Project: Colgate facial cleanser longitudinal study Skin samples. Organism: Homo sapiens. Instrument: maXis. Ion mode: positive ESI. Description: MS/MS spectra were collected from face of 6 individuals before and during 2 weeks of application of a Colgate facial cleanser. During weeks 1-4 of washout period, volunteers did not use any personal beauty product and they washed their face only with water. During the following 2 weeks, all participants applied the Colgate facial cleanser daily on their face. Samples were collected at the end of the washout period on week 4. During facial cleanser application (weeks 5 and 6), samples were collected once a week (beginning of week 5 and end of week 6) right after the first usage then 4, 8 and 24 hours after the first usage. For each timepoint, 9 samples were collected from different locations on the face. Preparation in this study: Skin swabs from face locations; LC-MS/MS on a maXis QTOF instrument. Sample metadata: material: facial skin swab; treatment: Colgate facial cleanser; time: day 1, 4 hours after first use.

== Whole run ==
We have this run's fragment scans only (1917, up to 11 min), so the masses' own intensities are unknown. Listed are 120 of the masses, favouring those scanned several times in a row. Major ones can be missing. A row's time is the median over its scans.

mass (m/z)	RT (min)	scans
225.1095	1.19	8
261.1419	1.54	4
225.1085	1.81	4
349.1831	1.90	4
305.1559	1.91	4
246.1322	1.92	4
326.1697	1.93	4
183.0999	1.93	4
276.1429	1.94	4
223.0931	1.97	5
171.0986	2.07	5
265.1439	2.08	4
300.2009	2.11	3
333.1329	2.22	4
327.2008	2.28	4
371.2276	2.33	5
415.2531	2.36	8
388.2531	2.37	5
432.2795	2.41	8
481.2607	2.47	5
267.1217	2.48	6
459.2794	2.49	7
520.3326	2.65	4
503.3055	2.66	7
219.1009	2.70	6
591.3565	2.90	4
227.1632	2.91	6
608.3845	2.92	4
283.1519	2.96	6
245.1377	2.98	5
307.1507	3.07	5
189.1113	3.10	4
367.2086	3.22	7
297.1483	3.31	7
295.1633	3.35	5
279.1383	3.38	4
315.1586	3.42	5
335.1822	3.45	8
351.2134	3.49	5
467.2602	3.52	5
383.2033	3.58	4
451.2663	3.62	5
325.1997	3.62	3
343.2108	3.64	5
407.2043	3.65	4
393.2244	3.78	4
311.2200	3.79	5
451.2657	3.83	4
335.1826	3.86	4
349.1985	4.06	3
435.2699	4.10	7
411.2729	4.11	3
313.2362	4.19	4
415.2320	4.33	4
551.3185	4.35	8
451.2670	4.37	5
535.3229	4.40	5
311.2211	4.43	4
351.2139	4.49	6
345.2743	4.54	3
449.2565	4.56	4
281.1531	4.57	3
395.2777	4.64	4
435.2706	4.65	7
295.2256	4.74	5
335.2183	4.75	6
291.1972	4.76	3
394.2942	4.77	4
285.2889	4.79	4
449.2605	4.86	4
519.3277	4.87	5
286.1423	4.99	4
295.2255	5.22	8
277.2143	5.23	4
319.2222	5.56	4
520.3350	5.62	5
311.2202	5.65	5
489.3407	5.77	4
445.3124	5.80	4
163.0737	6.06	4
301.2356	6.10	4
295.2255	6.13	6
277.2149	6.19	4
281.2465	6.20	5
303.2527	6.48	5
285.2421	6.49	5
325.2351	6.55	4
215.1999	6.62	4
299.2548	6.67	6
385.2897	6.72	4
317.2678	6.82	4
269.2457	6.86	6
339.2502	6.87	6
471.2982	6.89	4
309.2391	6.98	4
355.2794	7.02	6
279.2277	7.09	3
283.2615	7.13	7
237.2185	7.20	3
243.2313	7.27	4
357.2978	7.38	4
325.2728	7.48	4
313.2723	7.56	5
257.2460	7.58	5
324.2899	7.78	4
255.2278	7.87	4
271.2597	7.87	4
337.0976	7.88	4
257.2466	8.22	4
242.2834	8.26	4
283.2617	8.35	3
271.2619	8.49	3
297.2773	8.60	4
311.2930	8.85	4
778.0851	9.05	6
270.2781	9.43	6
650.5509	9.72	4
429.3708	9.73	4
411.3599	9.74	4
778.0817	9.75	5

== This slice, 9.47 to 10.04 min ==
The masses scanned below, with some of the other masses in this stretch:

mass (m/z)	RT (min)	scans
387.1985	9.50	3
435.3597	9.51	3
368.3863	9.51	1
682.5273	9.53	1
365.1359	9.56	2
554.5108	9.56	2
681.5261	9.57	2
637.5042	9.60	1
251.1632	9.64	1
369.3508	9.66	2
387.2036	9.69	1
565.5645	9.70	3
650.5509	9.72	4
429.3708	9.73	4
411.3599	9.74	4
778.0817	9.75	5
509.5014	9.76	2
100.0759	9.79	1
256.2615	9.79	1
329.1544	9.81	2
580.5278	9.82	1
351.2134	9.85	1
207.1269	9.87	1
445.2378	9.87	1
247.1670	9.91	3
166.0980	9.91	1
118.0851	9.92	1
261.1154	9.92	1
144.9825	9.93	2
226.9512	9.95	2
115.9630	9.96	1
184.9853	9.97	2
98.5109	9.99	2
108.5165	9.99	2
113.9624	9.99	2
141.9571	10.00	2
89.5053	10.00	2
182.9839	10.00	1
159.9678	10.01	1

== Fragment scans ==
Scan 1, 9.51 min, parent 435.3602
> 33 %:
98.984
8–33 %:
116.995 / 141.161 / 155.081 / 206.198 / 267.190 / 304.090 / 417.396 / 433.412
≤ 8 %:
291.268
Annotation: Best ion formula, uncertain: C24H52O4P+. Likely class: Organic phosphoric acids and derivatives.
Structure candidates for C24H51O4P [M+H]+, most likely first:
  Tris(2-ethylhexyl)phosphate, CCCCC(CC)COP(=O)(OCC(CC)CCCC)OCC(CC)CCCC, p=43%
  not listed, p=57%

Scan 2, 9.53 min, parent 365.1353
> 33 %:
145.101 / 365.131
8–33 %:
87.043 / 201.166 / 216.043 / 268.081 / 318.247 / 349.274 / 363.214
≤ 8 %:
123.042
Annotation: Fragments with one fitting formula: 145.101 C11H13+, 87.043 C4H7O2+.

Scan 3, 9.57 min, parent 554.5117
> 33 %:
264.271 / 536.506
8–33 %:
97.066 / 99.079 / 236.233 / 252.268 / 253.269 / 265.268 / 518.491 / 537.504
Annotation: Likely the lipid Cer 34:1;O3 (C34H67NO4, [M+H]+).

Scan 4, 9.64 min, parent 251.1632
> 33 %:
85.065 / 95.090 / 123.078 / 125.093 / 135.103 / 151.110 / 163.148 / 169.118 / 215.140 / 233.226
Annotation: Fragments with one fitting formula: 163.148 C12H19+.

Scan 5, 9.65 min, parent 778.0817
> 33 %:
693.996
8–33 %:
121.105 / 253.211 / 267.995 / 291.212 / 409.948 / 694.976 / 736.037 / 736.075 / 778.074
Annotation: Precursor loses C2H2O to 736.075, C3H6 to 736.037.

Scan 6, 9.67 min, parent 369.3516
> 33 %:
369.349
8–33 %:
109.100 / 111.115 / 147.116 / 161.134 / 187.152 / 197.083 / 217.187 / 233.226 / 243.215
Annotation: Best ion formula, uncertain: C27H45+.

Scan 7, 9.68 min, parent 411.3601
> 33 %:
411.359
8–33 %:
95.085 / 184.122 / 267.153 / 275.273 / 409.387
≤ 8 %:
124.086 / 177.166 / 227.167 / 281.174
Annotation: Best ion formula, uncertain: C29H47O+. This scan alone may not settle the call.

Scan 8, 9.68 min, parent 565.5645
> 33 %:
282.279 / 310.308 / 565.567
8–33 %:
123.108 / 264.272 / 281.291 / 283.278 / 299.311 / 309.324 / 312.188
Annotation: Likely N-[2-(hexadecanoylamino)ethyl]octadecanamide, CCCCCCCCCCCCCCCCCC(=O)NCCNC(=O)CCCCCCCCCCCCCCC or a close isomer (C36H72N2O2, [M+H]+). Likely class: Fatty Acyls. This scan alone may not settle the call.

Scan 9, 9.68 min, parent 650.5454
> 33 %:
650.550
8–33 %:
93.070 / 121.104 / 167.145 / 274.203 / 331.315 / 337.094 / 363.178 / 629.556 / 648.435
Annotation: Fragments with one fitting formula: 93.070 C7H9+.

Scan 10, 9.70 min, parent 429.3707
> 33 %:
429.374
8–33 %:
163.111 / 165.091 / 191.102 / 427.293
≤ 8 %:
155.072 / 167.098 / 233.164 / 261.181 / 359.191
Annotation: Composition C29H49O2+; not identified further.

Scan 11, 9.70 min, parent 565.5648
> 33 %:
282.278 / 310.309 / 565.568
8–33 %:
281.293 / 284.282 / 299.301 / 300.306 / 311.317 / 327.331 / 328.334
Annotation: Likely N-[2-(hexadecanoylamino)ethyl]octadecanamide, CCCCCCCCCCCCCCCCCC(=O)NCCNC(=O)CCCCCCCCCCCCCCC or a close isomer (C36H72N2O2, [M+H]+).

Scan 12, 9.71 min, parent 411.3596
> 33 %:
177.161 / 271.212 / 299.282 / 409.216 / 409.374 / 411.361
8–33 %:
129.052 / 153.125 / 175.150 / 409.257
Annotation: Best ion formula, uncertain: C29H47O+. This scan alone may not settle the call. Much of the strong signal is not assigned to this ion.

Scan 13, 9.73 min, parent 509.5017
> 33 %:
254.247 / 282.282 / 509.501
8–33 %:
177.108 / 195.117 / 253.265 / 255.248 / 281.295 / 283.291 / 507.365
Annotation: Best ion formula, uncertain: C32H65N2O2+. This scan alone may not settle the call.

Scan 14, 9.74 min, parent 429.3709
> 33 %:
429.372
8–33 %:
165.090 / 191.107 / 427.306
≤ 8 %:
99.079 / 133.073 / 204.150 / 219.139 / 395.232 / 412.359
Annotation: Best ion formula, uncertain: C29H49O2+.

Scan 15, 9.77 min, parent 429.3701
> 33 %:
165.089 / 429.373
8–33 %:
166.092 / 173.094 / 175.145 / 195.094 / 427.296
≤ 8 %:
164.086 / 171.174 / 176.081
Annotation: Composition C29H49O2+; not identified further. This scan alone may not settle the call.

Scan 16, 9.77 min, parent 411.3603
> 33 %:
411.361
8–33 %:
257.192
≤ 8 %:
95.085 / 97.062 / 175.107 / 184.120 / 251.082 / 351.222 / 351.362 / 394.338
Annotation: Best ion formula, uncertain: C29H47O+. This ion alone may not settle the call.

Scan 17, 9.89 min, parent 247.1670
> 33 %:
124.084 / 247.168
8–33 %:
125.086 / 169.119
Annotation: Best ion formula, uncertain: C12H19N6+. This scan alone may not settle the call. Much of the strong signal is not assigned to this ion.

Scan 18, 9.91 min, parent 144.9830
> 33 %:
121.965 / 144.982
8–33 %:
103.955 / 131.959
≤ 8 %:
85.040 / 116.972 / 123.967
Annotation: Best ion formula, uncertain: C5H2N2NaS+. This scan alone may not settle the call. Much of the strong signal is not assigned to this ion.

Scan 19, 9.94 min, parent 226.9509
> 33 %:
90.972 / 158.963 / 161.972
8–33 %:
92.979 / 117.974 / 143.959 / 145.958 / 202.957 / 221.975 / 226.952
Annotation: Likely salt cluster ion.

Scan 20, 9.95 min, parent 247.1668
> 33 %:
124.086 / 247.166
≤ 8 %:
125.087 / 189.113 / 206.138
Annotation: Composition C12H19N6+; not identified further. This scan alone may not settle the call.

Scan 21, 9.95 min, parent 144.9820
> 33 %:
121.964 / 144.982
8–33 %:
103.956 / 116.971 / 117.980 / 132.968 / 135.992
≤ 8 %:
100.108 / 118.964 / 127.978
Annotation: Likely inorganic or metal-containing ion.

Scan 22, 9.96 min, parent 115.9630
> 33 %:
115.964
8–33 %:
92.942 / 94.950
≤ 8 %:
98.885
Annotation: Likely inorganic or metal-containing ion. This scan alone may not settle the call.

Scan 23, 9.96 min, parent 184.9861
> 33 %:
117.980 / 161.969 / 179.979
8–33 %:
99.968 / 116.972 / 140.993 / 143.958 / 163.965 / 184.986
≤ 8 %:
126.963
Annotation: Likely inorganic or metal-containing ion.

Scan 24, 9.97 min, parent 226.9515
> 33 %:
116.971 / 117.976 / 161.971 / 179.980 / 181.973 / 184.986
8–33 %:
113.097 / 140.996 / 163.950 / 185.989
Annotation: Likely salt cluster ion. This scan alone may not settle the call.

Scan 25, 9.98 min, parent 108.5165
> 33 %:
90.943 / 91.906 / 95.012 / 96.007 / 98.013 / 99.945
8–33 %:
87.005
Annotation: Likely inorganic or metal-containing ion. This scan alone may not settle the call.

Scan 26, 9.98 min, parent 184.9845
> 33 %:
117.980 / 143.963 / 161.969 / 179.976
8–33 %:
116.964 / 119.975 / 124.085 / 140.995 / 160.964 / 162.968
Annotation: Likely inorganic or metal-containing ion.

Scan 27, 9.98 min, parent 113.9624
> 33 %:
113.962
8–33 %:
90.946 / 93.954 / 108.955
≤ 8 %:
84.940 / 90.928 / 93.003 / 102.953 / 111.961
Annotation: Likely inorganic or metal-containing ion.

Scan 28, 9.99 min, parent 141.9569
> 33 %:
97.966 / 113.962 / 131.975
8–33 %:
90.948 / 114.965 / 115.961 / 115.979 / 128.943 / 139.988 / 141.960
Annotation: Likely inorganic or metal-containing ion.

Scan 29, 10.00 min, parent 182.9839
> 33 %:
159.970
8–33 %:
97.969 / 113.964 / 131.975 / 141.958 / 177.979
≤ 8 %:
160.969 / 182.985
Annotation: Likely inorganic or metal-containing ion.

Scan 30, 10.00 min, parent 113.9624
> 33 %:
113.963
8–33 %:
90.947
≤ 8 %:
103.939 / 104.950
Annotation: Likely inorganic or metal-containing ion. This scan alone may not settle the call.

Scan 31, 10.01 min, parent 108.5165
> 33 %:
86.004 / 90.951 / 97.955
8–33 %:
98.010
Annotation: Likely inorganic or metal-containing ion. This scan alone may not settle the call.

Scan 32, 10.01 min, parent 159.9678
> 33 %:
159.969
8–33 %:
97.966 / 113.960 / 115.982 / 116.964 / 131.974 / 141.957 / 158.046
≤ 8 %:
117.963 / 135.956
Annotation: Likely inorganic or metal-containing ion. This scan alone may not settle the call.

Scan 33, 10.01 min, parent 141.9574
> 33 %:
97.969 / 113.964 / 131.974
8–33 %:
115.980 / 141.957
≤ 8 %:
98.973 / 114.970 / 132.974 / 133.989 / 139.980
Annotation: Likely inorganic or metal-containing ion.

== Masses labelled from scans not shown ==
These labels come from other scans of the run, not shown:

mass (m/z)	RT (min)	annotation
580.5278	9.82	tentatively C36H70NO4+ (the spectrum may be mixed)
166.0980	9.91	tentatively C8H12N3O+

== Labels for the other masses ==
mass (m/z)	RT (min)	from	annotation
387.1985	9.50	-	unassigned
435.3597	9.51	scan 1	tentatively C24H52O4P+
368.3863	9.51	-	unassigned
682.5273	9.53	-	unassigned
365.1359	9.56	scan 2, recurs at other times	unassigned (perhaps background, or a peak's tail)
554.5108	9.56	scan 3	likely Cer 34:1;O3, C34H67NO4 [M+H]+
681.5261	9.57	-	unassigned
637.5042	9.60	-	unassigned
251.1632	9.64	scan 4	unassigned
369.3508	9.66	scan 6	tentatively C27H45+
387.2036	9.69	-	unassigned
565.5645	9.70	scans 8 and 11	likely N-[2-(hexadecanoylamino)ethyl]octadecanamide or an isomer, C36H72N2O2 [M+H]+, usually a lab contaminant
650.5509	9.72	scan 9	unassigned
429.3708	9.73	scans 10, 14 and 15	probably C29H49O2+
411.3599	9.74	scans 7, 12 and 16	tentatively C29H47O+
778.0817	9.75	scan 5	unassigned
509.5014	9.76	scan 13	tentatively C32H65N2O2+
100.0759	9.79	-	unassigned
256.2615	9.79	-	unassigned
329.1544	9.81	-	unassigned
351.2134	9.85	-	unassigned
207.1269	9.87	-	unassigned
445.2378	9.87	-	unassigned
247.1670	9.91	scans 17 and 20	tentatively C12H19N6+ (the spectrum may be mixed)
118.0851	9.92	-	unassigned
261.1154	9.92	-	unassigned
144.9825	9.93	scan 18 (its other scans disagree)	tentatively C5H2N2NaS+ (the spectrum may be mixed)
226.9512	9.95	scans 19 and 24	probably a salt cluster ion
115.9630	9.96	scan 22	probably an inorganic or metal-containing ion
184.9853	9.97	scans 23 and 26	probably an inorganic or metal-containing ion
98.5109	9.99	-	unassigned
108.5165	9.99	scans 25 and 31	probably an inorganic or metal-containing ion
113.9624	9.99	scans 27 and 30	probably an inorganic or metal-containing ion
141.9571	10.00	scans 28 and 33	probably an inorganic or metal-containing ion
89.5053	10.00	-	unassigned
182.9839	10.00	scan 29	probably an inorganic or metal-containing ion
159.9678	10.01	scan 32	probably an inorganic or metal-containing ion